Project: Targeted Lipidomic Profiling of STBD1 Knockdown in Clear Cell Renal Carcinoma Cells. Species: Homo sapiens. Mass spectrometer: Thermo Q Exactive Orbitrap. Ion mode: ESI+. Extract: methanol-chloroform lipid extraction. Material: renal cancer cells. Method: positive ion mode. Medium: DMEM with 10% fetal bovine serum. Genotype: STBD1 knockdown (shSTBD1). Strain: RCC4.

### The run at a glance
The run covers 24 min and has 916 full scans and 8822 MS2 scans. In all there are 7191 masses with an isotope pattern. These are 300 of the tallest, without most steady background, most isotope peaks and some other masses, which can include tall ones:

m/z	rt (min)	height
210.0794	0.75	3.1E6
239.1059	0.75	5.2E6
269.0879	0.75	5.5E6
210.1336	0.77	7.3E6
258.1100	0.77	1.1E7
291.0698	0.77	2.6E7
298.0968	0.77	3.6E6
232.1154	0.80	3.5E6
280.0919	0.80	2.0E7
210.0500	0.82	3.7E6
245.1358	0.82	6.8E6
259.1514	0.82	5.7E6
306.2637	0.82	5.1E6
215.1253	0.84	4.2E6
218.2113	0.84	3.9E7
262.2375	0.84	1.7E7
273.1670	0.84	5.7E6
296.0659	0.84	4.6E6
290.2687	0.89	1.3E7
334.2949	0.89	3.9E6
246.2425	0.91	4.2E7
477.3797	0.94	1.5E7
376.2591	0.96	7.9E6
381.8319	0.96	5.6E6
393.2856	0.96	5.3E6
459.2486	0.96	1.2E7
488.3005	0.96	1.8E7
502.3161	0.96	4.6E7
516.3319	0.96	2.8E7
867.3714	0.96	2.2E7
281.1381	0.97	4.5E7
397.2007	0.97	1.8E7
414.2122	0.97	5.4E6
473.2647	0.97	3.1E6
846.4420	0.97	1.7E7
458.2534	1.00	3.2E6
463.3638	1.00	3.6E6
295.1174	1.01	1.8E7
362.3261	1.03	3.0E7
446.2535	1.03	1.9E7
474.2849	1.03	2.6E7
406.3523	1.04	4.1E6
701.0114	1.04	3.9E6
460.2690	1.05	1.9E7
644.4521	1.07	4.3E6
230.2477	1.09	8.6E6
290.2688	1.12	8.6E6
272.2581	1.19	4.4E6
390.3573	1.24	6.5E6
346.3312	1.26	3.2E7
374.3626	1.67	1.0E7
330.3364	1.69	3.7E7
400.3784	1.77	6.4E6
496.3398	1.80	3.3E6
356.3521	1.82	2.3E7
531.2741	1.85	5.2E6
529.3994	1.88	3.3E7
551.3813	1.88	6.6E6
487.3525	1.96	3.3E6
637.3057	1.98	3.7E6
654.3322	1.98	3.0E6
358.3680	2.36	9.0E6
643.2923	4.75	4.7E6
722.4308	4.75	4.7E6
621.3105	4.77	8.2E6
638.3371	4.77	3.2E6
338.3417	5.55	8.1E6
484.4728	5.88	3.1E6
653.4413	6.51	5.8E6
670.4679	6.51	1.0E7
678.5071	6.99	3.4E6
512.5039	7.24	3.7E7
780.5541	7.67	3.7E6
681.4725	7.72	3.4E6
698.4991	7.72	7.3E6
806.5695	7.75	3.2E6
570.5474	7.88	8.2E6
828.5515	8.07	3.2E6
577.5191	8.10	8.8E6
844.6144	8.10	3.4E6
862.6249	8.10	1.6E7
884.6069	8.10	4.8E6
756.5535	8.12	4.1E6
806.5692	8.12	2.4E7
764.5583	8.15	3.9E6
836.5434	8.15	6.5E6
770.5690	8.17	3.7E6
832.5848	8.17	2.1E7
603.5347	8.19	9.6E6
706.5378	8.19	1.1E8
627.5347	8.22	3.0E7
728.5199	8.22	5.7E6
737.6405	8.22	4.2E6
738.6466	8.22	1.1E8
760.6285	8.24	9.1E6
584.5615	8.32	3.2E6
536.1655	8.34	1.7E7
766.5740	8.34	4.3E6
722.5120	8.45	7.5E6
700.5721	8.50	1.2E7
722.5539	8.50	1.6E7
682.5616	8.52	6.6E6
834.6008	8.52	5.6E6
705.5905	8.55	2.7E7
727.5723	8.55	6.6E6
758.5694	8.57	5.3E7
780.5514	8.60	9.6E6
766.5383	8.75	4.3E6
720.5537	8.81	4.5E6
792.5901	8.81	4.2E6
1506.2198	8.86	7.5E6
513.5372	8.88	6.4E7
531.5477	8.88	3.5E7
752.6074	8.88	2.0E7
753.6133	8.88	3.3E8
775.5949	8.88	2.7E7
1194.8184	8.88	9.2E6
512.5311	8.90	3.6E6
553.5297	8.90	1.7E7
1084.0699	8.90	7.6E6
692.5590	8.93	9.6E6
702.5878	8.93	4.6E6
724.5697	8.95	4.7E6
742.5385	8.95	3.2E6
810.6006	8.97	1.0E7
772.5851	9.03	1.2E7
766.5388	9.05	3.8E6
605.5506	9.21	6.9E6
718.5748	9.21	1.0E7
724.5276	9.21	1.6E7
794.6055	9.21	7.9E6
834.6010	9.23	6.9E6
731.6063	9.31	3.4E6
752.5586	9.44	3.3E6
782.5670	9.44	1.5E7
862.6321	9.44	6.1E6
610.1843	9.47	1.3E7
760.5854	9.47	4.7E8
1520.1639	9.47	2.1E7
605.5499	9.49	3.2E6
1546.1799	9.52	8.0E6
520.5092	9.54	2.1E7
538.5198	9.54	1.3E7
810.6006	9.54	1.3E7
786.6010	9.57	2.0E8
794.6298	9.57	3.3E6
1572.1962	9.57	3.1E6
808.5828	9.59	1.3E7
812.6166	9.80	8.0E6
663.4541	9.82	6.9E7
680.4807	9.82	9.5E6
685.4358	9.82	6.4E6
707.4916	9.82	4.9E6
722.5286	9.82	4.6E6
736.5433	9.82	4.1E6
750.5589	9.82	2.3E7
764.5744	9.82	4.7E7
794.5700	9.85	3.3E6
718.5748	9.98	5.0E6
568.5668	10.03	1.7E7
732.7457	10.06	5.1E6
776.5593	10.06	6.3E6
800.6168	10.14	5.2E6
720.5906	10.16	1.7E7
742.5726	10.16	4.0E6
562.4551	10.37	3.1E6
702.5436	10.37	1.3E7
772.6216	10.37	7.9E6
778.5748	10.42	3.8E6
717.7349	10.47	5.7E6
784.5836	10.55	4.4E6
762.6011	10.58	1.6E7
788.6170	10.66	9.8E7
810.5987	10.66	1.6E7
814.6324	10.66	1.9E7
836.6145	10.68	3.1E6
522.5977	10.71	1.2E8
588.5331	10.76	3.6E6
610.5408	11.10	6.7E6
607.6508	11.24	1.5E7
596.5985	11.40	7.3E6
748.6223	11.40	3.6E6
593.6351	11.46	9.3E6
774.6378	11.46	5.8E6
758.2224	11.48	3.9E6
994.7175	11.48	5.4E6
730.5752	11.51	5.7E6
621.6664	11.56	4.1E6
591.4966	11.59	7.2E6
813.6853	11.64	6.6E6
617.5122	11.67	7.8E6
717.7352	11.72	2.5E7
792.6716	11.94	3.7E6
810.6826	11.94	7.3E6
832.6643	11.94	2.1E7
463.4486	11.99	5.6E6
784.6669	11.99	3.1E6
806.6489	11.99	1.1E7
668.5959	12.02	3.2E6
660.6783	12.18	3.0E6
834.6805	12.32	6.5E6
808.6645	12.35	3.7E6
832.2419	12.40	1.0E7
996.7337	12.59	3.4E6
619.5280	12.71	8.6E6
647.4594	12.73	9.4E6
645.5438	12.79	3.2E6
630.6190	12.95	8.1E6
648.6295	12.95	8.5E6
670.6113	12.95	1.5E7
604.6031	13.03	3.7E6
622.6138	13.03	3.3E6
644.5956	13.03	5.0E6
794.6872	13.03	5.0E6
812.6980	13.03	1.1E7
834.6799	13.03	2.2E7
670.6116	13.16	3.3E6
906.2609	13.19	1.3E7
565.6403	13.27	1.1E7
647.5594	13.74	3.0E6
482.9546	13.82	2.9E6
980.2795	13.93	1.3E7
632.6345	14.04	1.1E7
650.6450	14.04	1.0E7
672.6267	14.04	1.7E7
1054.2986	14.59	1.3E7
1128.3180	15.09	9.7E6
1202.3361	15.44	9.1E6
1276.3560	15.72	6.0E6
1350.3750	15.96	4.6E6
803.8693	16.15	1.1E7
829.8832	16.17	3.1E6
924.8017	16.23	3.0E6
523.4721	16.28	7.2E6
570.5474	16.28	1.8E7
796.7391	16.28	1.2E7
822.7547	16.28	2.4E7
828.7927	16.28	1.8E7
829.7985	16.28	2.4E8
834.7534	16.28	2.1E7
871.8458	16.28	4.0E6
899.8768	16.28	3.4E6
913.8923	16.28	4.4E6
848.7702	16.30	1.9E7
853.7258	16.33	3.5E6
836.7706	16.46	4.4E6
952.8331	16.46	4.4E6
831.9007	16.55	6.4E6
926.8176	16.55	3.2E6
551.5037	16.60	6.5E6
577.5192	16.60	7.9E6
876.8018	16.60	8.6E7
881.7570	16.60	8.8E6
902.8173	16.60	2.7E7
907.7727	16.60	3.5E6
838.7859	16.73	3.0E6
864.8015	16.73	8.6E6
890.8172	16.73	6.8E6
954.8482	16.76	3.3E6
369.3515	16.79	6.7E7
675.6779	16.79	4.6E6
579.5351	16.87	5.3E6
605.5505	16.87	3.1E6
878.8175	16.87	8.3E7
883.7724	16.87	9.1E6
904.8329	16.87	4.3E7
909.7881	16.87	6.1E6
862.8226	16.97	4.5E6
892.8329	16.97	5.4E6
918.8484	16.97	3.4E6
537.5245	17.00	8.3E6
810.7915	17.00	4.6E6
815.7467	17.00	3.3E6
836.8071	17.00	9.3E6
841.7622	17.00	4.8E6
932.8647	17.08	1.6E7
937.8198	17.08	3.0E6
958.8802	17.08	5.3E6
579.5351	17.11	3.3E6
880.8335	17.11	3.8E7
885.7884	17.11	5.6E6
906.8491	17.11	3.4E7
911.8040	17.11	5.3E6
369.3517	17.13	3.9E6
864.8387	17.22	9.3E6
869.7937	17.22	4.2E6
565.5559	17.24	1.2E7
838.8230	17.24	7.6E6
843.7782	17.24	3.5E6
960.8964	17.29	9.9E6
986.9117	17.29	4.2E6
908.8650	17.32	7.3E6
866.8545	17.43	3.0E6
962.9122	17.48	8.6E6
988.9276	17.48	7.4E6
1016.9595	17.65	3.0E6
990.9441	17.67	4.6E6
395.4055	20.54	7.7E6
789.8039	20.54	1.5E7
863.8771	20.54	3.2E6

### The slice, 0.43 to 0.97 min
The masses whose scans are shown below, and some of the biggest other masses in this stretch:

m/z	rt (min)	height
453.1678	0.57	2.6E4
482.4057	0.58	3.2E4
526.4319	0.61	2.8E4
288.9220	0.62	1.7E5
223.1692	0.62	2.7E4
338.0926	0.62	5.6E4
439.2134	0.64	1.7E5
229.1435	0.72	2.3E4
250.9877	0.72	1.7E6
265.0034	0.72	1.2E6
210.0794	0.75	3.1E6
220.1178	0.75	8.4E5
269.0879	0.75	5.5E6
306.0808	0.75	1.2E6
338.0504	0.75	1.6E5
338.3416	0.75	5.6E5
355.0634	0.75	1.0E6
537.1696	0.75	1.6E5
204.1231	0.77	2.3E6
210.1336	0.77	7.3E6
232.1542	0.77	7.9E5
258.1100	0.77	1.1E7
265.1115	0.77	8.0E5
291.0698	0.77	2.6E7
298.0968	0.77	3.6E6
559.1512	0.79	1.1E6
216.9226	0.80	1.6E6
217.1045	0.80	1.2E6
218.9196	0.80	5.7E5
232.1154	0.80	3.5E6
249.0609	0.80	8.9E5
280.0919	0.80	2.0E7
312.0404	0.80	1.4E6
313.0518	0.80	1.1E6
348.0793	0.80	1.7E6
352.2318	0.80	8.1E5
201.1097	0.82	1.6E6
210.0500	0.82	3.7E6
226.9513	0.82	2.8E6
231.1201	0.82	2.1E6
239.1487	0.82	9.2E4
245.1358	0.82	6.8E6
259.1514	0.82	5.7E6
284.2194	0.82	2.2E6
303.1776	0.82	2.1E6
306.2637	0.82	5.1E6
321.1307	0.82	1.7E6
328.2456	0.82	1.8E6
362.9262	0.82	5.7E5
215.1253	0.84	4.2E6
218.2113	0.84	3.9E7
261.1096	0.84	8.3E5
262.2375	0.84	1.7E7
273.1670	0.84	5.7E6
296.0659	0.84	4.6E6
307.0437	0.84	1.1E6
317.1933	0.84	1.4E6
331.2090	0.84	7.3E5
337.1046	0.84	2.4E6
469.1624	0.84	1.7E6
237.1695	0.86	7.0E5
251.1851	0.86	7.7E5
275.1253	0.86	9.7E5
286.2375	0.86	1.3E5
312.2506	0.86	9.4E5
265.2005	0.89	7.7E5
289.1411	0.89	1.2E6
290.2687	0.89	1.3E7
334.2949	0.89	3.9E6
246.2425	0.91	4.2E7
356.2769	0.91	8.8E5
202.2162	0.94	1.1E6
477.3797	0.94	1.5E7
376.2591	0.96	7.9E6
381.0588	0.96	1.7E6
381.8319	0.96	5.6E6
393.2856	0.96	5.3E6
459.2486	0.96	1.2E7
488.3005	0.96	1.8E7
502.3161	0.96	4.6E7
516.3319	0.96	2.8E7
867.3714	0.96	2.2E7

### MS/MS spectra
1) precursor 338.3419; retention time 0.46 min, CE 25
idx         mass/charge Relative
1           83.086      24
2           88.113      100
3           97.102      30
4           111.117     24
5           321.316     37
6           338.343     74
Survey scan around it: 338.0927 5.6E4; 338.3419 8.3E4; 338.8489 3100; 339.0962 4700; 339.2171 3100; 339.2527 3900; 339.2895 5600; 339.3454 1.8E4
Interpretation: Ion C22H44NO+, likely [M+H]+ of C22H43NO; structure open. (p = 0.71).
Peak formulas, by exact mass:
- m/z 83.086 C6H11+
- m/z 88.113 C5H14N+
- m/z 97.102 C7H13+
- m/z 111.117 C8H15+
- m/z 321.316 C22H41O+ loss of NH3
- m/z 338.343 C22H44NO+ precursor

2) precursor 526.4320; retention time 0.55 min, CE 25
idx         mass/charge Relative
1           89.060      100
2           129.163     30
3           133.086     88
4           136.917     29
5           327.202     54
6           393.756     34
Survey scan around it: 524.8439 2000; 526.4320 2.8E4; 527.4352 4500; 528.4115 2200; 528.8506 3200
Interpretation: Ion C27H60NO8+, likely [M+NH4]+ of C27H56O8; structure open. (p = 0.95). Class: Organooxygen compounds.
Peak formulas, by exact mass:
- m/z 327.202 C14H31O8+

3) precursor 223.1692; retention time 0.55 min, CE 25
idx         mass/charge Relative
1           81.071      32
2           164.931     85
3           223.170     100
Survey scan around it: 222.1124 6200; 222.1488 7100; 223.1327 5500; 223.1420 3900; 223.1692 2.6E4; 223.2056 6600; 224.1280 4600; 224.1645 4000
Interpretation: The ion is C14H23O2+. This scan alone may not settle the call. The spectrum may be mixed.

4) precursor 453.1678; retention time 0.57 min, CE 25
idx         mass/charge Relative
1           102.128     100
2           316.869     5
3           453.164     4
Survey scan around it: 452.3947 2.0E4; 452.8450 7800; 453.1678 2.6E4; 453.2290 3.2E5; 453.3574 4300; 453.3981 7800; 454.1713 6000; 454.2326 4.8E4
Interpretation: Tentative composition C24H30KO6+. This ion alone may not settle the call. Much of the strong signal is not assigned to this ion. The spectrum may be mixed.

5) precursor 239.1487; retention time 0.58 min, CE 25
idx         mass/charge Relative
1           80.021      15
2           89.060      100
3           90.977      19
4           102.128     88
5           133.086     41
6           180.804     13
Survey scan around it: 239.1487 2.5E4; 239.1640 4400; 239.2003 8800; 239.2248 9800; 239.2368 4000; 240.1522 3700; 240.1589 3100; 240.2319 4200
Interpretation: [M+H]+ of C10H22O6, probably pentaethylene glycol, OCCOCCOCCOCCOCCO. (p = 0.72) The spectrum may be mixed.
Peak formulas, by exact mass:
- m/z 89.060 C4H9O2+ (piece *CCOCCO)
- m/z 133.086 C6H13O3+ (piece *CCOCCOCCO)
Chance of each structure for C10H22O6 [M+H]+:
- pentaethylene glycol, OCCOCCOCCOCCOCCO 72%
- not listed 28%

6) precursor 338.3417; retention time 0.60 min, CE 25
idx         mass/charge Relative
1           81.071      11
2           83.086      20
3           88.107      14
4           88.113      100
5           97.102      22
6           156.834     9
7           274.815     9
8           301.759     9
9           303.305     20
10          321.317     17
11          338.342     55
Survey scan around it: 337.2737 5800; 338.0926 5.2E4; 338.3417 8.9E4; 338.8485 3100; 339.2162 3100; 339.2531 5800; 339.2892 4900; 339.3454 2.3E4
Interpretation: Probably FA 22:1 amide, C22H43NO, as [M+H]+. (p = 0.79).
Peak formulas, by exact mass:
- m/z 81.071 C6H9+
- m/z 83.086 C6H11+
- m/z 88.113 C5H14N+
- m/z 97.102 C7H13+
- m/z 321.317 C22H41O+ loss of NH3
- m/z 338.342 C22H44NO+ precursor

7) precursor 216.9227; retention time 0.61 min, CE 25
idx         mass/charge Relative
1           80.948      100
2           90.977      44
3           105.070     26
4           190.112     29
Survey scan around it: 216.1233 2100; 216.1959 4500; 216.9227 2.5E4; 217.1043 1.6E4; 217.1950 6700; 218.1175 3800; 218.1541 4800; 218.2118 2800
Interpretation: Likely inorganic or metal-containing ion. (p = 0.65)

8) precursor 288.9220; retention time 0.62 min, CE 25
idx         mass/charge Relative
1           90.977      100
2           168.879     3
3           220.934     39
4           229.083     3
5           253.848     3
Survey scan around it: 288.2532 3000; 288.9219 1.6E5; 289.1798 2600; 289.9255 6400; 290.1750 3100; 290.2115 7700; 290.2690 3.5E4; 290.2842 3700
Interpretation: Likely inorganic or metal-containing ion. (p = 0.65)

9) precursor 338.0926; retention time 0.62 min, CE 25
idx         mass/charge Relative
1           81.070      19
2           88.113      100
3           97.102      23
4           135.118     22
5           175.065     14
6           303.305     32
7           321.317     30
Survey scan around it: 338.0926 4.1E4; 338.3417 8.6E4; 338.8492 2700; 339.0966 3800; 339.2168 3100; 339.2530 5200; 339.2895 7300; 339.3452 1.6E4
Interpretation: Low-mass fragments fit 135.118 C10H15+, 97.102 C7H13+, 88.113 C5H14N+, 81.070 C6H9+. The spectrum may be mixed.

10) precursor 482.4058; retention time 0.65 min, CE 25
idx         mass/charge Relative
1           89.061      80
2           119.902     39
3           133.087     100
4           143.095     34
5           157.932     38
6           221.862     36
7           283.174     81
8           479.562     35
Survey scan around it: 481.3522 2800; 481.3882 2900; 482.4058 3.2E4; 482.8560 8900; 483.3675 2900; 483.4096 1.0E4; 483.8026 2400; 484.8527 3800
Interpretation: The ion is C25H56NO7+. This scan alone may not settle the call.

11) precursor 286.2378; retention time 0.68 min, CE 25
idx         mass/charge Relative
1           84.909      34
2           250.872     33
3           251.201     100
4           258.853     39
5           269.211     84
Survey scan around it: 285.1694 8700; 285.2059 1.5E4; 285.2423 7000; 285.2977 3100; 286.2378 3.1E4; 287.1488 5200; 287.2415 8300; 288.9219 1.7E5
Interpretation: The ion is C16H32NO3+.

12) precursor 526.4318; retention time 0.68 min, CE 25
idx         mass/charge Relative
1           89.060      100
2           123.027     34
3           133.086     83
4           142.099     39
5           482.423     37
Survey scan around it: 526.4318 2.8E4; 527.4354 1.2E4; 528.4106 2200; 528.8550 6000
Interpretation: Tentative composition C27H60NO8+. (p = 0.53).
Chance of each structure for C27H56O8 [M+NH4]+:
- CCCCCCCCCCCCCOCCOCCOCCOCCOCCOCCOCCO 12%
- not listed 88%

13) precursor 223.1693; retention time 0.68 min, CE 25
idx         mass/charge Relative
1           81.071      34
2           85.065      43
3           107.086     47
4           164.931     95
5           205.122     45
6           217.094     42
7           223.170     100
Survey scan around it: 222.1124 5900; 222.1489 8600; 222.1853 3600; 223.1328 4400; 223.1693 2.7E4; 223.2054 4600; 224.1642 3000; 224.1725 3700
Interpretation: Ion C14H23O2+, likely [M+H]+ of C14H22O2; structure open.

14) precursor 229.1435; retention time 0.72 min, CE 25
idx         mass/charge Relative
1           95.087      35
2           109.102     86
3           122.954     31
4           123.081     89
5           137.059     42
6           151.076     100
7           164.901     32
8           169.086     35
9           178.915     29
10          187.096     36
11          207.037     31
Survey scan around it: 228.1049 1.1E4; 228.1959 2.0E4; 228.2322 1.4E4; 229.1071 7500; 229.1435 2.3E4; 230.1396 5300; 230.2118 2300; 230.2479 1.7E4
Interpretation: Ion C12H21O4+, likely [M+H]+ of C12H20O4; structure open. (p = 0.81).
Peak formulas, by exact mass:
- m/z 95.087 C7H11+
- m/z 109.102 C8H13+
- m/z 123.081 C8H11O+
- m/z 151.076 C9H11O2+
- m/z 169.086 C9H13O3+ loss of C3H8O

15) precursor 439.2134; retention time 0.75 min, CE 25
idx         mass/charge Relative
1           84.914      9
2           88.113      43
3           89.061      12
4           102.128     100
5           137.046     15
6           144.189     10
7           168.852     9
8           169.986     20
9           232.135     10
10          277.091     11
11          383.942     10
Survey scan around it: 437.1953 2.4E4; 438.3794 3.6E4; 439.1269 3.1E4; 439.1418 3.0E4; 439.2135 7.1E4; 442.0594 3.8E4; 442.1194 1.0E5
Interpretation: Low-mass fragments fit 102.128 C6H16N+, 89.061 C4H9O2+, 88.113 C5H14N+.

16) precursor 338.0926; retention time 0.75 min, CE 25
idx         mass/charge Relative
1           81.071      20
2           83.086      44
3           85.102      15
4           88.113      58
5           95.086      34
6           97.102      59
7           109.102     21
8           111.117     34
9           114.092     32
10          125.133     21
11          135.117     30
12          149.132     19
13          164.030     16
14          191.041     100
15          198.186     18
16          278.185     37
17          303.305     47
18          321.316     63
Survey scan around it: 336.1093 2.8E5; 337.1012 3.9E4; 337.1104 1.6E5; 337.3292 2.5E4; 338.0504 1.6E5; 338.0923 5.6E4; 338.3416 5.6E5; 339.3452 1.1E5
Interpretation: Low-mass fragments fit 135.117 C10H15+, 125.133 C9H17+, 114.092 C6H12NO+, 111.117 C8H15+, 109.102 C8H13+, 97.102 C7H13+, 95.086 C7H11+, 88.113 C5H14N+, 85.102 C6H13+, 83.086 C6H11+, 81.071 C6H9+. The spectrum may be mixed.

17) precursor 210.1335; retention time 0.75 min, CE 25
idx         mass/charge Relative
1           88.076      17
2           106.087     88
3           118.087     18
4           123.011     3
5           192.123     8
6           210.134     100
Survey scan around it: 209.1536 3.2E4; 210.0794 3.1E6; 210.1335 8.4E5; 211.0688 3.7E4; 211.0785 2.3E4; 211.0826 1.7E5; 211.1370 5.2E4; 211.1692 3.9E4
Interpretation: [M+H]+ of C8H19NO5; best candidate, uncertain: bis-tris, OCCN(CCO)C(CO)(CO)CO. (p = 0.66) Class: Organonitrogen compounds. The spectrum may be mixed.
Peak formulas, by exact mass:
- m/z 88.076 C4H10NO+
- m/z 106.087 C4H12NO2+
- m/z 118.087 C5H12NO2+ loss of C3H8O3
- m/z 192.123 C8H18NO4+ loss of H2O
- m/z 210.134 C8H20NO5+ precursor
Chance of each structure for C8H19NO5 [M+H]+:
- bis-tris, OCCN(CCO)C(CO)(CO)CO 66%
- not listed 34%

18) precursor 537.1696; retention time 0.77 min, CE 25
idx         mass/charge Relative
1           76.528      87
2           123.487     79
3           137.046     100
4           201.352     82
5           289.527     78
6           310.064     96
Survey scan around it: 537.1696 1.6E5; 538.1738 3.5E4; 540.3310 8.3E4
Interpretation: The ion is C20H25N8O10+. This ion alone may not settle the call. Much of the strong signal is not assigned to this ion.

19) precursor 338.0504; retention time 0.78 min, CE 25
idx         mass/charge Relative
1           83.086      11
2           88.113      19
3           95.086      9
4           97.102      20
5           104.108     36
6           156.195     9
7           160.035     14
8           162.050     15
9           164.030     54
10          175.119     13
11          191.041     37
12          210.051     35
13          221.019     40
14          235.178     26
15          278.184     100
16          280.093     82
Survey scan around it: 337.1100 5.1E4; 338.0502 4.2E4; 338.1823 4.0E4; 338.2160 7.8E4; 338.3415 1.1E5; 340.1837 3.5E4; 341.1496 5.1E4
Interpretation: Low-mass fragments fit 104.108 C5H14NO+, 97.102 C7H13+, 95.086 C7H11+, 88.113 C5H14N+, 83.086 C6H11+. Commonly read as 104.108 (choline), though other structures fit. The spectrum may be mixed.

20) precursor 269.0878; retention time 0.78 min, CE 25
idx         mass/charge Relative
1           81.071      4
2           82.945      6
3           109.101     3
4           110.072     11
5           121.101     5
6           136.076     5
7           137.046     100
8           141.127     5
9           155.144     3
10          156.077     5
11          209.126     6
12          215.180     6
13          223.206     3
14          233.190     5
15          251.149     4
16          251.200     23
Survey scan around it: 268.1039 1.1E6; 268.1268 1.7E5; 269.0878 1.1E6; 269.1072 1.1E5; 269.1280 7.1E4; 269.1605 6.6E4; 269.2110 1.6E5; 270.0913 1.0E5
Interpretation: [M+H]+ of C10H12N4O5; a weak lead is Inosine, O=c1nc[nH]c2c1ncn2C1OC(CO)C(O)C1O or something close to it. This scan alone may not settle the call. (p = 0.59).
Peak formulas, by exact mass:
- m/z 110.072 C5H8N3+
- m/z 136.076 C8H10NO+
- m/z 137.046 C5H5N4O+
- m/z 156.077 C6H10N3O2+
Chance of each structure for C10H12N4O5 [M+H]+:
- Inosine, O=c1nc[nH]c2c1ncn2C1OC(CO)C(O)C1O 47%
- Allopurinol riboside, OCC1OC(n2ncc3c(O)ncnc32)C(O)C1O 17%
- not listed 36%

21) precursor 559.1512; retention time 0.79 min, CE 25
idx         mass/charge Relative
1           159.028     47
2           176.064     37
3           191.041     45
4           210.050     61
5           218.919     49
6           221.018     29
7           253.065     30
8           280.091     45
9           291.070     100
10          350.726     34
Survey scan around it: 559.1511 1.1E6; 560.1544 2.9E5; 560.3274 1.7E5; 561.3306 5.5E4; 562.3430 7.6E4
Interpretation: Tentative composition C20H24N8NaO10+. This ion alone may not settle the call. (p = 0.73).
Peak formulas, by exact mass:
- m/z 210.050 C6H9N3NaO4+
- m/z 280.091 C10H15N3NaO5+

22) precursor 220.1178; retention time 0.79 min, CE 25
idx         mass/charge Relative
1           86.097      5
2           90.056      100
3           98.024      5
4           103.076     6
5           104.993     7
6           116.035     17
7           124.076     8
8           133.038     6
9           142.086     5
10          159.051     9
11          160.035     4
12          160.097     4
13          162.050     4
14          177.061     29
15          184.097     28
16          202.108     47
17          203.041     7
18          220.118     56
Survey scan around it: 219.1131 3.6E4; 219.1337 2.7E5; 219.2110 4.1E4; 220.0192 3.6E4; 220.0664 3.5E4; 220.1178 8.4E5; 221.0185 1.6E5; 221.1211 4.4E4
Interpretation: [M+H]+ of C9H17NO5, probably pantothenic acid, CC(C)(CO)C(O)C(=O)NCCC(=O)O. (p = 0.90). Class: Organooxygen compounds.
Peak formulas, by exact mass:
- m/z 86.097 C5H12N+
- m/z 90.056 C3H8NO2+
- m/z 98.024 C4H4NO2+
- m/z 103.076 C5H11O2+ (piece *C(O)C(C)(C)CO)
- m/z 116.035 C4H6NO3+ (piece *C(=O)NCCC(=O)O)
- m/z 124.076 C7H10NO+
- m/z 142.086 C7H12NO2+ loss of C2H6O3
- m/z 184.097 C9H14NO3+ loss of 2 H2O
- m/z 202.108 C9H16NO4+ loss of H2O
- m/z 220.118 C9H18NO5+ precursor
Chance of each structure for C9H17NO5 [M+H]+:
- pantothenic acid, CC(C)(CO)C(O)C(=O)NCCC(=O)O 90%
- not listed 10%

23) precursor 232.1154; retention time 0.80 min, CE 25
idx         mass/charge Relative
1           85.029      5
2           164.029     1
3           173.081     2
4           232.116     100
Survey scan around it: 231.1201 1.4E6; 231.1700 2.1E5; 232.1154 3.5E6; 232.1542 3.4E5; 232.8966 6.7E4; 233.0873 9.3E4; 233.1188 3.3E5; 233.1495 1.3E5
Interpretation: Elutes with scan 17, and together they fit one molecule, C8H19NO5, as [M+H]+ there and [M+Na]+ here. [M+Na]+ of C8H19NO5; best candidate, uncertain: bis-tris, OCCN(CCO)C(CO)(CO)CO. This ion alone may not settle the call. (p = 0.62).
Peak formulas, by exact mass:
- m/z 85.029 C4H5O2+
- m/z 173.081 C8H13O4+
- m/z 232.116 C8H19NNaO5+ precursor

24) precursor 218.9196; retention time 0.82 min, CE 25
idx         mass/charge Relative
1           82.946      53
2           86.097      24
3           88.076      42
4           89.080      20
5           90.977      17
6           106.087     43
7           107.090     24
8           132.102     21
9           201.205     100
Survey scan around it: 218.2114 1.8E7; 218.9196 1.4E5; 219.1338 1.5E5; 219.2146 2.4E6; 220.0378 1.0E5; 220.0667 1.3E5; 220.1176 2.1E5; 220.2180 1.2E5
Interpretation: Unassigned. The spectrum may be mixed.

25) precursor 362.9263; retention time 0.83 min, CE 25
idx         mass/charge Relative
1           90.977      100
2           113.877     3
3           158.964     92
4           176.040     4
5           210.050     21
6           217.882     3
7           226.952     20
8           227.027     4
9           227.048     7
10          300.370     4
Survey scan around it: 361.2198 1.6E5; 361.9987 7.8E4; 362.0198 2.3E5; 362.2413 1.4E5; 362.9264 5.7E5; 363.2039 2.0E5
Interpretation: Likely salt cluster ion. (p = 0.96)

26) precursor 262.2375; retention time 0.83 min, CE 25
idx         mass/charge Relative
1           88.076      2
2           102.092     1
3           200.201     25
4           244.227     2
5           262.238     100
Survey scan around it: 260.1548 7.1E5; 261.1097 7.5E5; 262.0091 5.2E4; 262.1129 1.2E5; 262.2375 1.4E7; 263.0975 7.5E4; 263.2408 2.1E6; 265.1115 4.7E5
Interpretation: [M+H]+ of C14H31NO3; best candidate, uncertain: 2-[2-(2-hydroxyethoxy)ethyl-octylamino]ethanol, CCCCCCCCN(CCO)CCOCCO. (p = 0.69). Class: Organonitrogen compounds.
Peak formulas, by exact mass:
- m/z 88.076 C4H10NO+
- m/z 102.092 C5H12NO+
- m/z 200.201 C12H26NO+ loss of C2H6O2
- m/z 262.238 C14H32NO3+ precursor
Chance of each structure for C14H31NO3 [M+H]+:
- 2-[2-(2-hydroxyethoxy)ethyl-octylamino]ethanol, CCCCCCCCN(CCO)CCOCCO 69%
- not listed 31%

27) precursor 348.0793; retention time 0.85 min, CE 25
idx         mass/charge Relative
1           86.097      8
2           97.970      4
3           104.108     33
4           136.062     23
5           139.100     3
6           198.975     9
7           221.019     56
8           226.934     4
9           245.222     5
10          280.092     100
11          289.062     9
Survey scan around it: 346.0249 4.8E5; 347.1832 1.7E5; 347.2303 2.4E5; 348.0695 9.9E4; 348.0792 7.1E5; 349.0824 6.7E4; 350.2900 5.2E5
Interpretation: Low-mass fragments fit 136.062 C5H6N5+, 104.108 C5H14NO+, 86.097 C5H12N+. Commonly read as 136.062 (protonated adenine), 104.108 (choline), though other structures fit.

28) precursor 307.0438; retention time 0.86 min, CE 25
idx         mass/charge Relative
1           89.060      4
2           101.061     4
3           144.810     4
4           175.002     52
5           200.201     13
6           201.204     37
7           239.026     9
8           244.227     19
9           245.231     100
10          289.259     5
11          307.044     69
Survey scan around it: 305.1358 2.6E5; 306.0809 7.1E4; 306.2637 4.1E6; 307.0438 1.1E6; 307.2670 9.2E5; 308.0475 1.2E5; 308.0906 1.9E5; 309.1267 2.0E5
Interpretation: Tentative composition C10H12KN4O5+. This ion alone may not settle the call.

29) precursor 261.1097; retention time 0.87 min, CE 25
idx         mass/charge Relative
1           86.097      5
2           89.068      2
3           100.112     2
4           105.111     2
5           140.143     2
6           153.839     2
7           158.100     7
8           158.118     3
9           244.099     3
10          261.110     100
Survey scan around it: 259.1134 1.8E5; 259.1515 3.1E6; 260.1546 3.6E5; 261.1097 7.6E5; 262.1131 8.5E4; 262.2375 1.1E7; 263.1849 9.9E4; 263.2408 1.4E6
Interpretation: Low-mass fragments fit 100.112 C6H14N+, 86.097 C5H12N+. Commonly read as 86.097 (leucine or isoleucine immonium), though other structures fit.

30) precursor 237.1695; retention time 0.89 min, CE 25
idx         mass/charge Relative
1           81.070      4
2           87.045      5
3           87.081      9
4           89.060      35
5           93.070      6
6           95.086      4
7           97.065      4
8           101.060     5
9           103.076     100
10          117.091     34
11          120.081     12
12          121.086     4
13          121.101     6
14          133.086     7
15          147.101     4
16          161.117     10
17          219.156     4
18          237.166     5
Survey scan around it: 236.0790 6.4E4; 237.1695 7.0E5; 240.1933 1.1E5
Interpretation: Tentative formulas, best first: C11H25O5+ 0.82. Top candidate: [M+H]+ of C11H24O5. Under C11H25O5+: assigned product ions: 147.101 C7H15O3+, 133.086 C6H13O3+, 121.101 C9H13+, 117.091 C6H13O2+, 103.076 C5H11O2+, 101.060 C5H9O2+, 97.065 C6H9O+, 95.086 C7H11+, 93.070 C7H9+, 89.060 C4H9O2+, 87.081 C5H11O+, 87.045 C4H7O2+, 81.070 C6H9+.

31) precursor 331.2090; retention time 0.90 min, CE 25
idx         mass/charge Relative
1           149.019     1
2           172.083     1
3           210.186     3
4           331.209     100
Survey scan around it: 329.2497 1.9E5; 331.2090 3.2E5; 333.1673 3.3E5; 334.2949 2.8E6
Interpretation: The ion is C15H32NaO6+. This ion alone may not settle the call.

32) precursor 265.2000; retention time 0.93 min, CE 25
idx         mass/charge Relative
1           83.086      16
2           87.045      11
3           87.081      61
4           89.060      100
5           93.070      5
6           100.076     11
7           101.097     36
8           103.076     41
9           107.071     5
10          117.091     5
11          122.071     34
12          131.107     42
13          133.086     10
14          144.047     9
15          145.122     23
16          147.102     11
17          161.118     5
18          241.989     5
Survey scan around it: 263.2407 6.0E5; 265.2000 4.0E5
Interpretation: Low-mass fragments fit 161.118 C8H17O3+, 103.076 C5H11O2+, 101.097 C6H13O+, 100.076 C5H10NO+, 93.070 C7H9+, 89.060 C4H9O2+, 87.081 C5H11O+, 83.086 C6H11+. Commonly read as 89.060 (polyethylene glycol unit), though other structures fit.

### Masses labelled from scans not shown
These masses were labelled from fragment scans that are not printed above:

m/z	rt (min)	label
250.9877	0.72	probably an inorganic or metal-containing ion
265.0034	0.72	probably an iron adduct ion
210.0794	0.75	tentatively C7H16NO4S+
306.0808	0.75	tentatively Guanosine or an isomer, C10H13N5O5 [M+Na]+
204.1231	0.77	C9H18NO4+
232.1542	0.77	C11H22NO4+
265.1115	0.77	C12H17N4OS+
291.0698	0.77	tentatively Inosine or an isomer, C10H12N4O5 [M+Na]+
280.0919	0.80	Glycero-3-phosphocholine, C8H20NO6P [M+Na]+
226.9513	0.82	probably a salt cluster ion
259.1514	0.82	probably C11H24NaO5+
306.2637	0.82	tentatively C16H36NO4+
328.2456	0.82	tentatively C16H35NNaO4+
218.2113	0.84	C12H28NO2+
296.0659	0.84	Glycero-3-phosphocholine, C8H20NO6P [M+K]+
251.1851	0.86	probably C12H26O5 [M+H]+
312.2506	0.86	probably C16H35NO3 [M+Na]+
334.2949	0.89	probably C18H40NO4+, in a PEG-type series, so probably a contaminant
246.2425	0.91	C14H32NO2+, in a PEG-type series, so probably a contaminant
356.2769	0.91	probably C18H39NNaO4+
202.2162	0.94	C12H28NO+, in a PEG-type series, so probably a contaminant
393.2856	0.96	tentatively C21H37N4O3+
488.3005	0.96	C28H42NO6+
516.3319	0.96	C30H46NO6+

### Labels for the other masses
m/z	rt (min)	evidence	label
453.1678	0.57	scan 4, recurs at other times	tentatively C24H30KO6+ (the spectrum may be mixed) (perhaps background, or a peak's tail)
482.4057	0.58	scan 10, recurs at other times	probably C25H56NO7+ (perhaps background, or a peak's tail)
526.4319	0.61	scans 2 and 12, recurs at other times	probably C27H56O8 [M+NH4]+ (perhaps background, or a peak's tail)
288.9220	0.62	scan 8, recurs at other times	probably an inorganic or metal-containing ion (perhaps background, or a peak's tail)
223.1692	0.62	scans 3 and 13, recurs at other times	probably C14H22O2 [M+H]+ (perhaps background, or a peak's tail)
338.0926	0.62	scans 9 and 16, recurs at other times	not assigned (perhaps background, or a peak's tail)
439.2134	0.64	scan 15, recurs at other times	not assigned (perhaps background, or a peak's tail)
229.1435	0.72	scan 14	probably C12H20O4 [M+H]+
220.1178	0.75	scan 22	likely pantothenic acid, C9H17NO5 [M+H]+
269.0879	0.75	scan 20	tentatively Inosine or an isomer, C10H12N4O5 [M+H]+
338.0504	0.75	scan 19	not assigned
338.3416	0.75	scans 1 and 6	likely FA 22:1 amide, C22H43NO [M+H]+, usually a lab contaminant
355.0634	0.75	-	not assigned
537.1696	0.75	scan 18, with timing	probably [2M+H]+ of the molecule that gives 269.0879 (tentatively Inosine or an isomer)
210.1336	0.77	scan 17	tentatively bis-tris, C8H19NO5 [M+H]+ (the spectrum may be mixed), usually a lab contaminant
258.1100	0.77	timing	probably [M+H]+ of the molecule that gives 280.0919 (Glycero-3-phosphocholine)
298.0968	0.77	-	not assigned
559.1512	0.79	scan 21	tentatively C20H24N8NaO10+
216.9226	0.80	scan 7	probably an inorganic or metal-containing ion
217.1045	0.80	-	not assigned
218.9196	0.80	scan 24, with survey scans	probably an isotope peak of 216.9226
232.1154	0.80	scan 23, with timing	probably [M+Na]+ of the molecule that gives 210.1336 (tentatively bis-tris), usually a lab contaminant
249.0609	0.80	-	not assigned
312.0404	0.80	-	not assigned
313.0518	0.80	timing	probably [M+2Na-H]+ of the molecule that gives 291.0698 (tentatively Inosine or an isomer)
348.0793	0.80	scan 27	not assigned
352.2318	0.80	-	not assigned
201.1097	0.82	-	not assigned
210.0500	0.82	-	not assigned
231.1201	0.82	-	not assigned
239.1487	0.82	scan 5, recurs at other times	likely pentaethylene glycol, C10H22O6 [M+H]+ (the spectrum may be mixed), usually a lab contaminant (perhaps background, or a peak's tail)
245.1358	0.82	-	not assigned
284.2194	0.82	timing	probably [M+Na]+ of the molecule that gives 262.2375 (C14H31NO3), usually a lab contaminant
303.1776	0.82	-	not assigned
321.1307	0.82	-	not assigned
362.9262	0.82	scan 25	probably a salt cluster ion
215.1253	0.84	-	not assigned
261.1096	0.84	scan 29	not assigned
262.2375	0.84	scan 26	tentatively 2-[2-(2-hydroxyethoxy)ethyl-octylamino]ethanol, C14H31NO3 [M+H]+, usually a lab contaminant
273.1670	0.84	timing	probably [M+Na]+ of the molecule that gives 251.1851 (C12H26O5)
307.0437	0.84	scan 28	tentatively C10H12KN4O5+
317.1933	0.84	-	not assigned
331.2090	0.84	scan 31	probably C15H32NaO6+
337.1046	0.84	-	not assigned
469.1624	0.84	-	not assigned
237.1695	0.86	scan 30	not assigned
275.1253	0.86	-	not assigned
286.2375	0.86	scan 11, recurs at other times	probably C16H32NO3+ (perhaps background, or a peak's tail)
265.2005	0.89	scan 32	not assigned
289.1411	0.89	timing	probably [M+K]+ of the molecule that gives 251.1851 (C12H26O5)
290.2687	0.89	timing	probably [M+H]+ of the molecule that gives 312.2506 (C16H35NO3)
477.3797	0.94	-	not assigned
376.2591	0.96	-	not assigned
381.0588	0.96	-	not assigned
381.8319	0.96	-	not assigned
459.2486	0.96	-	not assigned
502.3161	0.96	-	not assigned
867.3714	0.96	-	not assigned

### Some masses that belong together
- At 0.75 min, 2 masses probably come from one molecule, tentatively Inosine or an isomer (C10H12N4O5): 269.0879 [M+H]+ and 537.1696 [2M+H]+.
- At 0.77 min, 2 masses probably come from one molecule, tentatively bis-tris (C8H19NO5), usually a lab contaminant: 210.1336 [M+H]+ and 232.1154 [M+Na]+.
- At 0.77 min, 2 masses probably come from one molecule, tentatively Inosine or an isomer (C10H12N4O5): 291.0698 [M+Na]+ and 313.0518 [M+2Na-H]+.
- At 0.80 min, 2 masses probably come from one molecule, Glycero-3-phosphocholine (C8H20NO6P): 280.0919 [M+Na]+ and 258.1100 [M+H]+.
- At 0.84 min, 2 masses probably come from one molecule, tentatively 2-[2-(2-hydroxyethoxy)ethyl-octylamino]ethanol (C14H31NO3), usually a lab contaminant: 262.2375 [M+H]+ and 284.2194 [M+Na]+.
- At 0.86 min, 2 masses probably come from one molecule, C16H35NO3: 312.2506 [M+Na]+ and 290.2687 [M+H]+.
- At 0.86 min, 3 masses probably come from one molecule, C12H26O5: 251.1851 [M+H]+, 273.1670 [M+Na]+ and 289.1411 [M+K]+.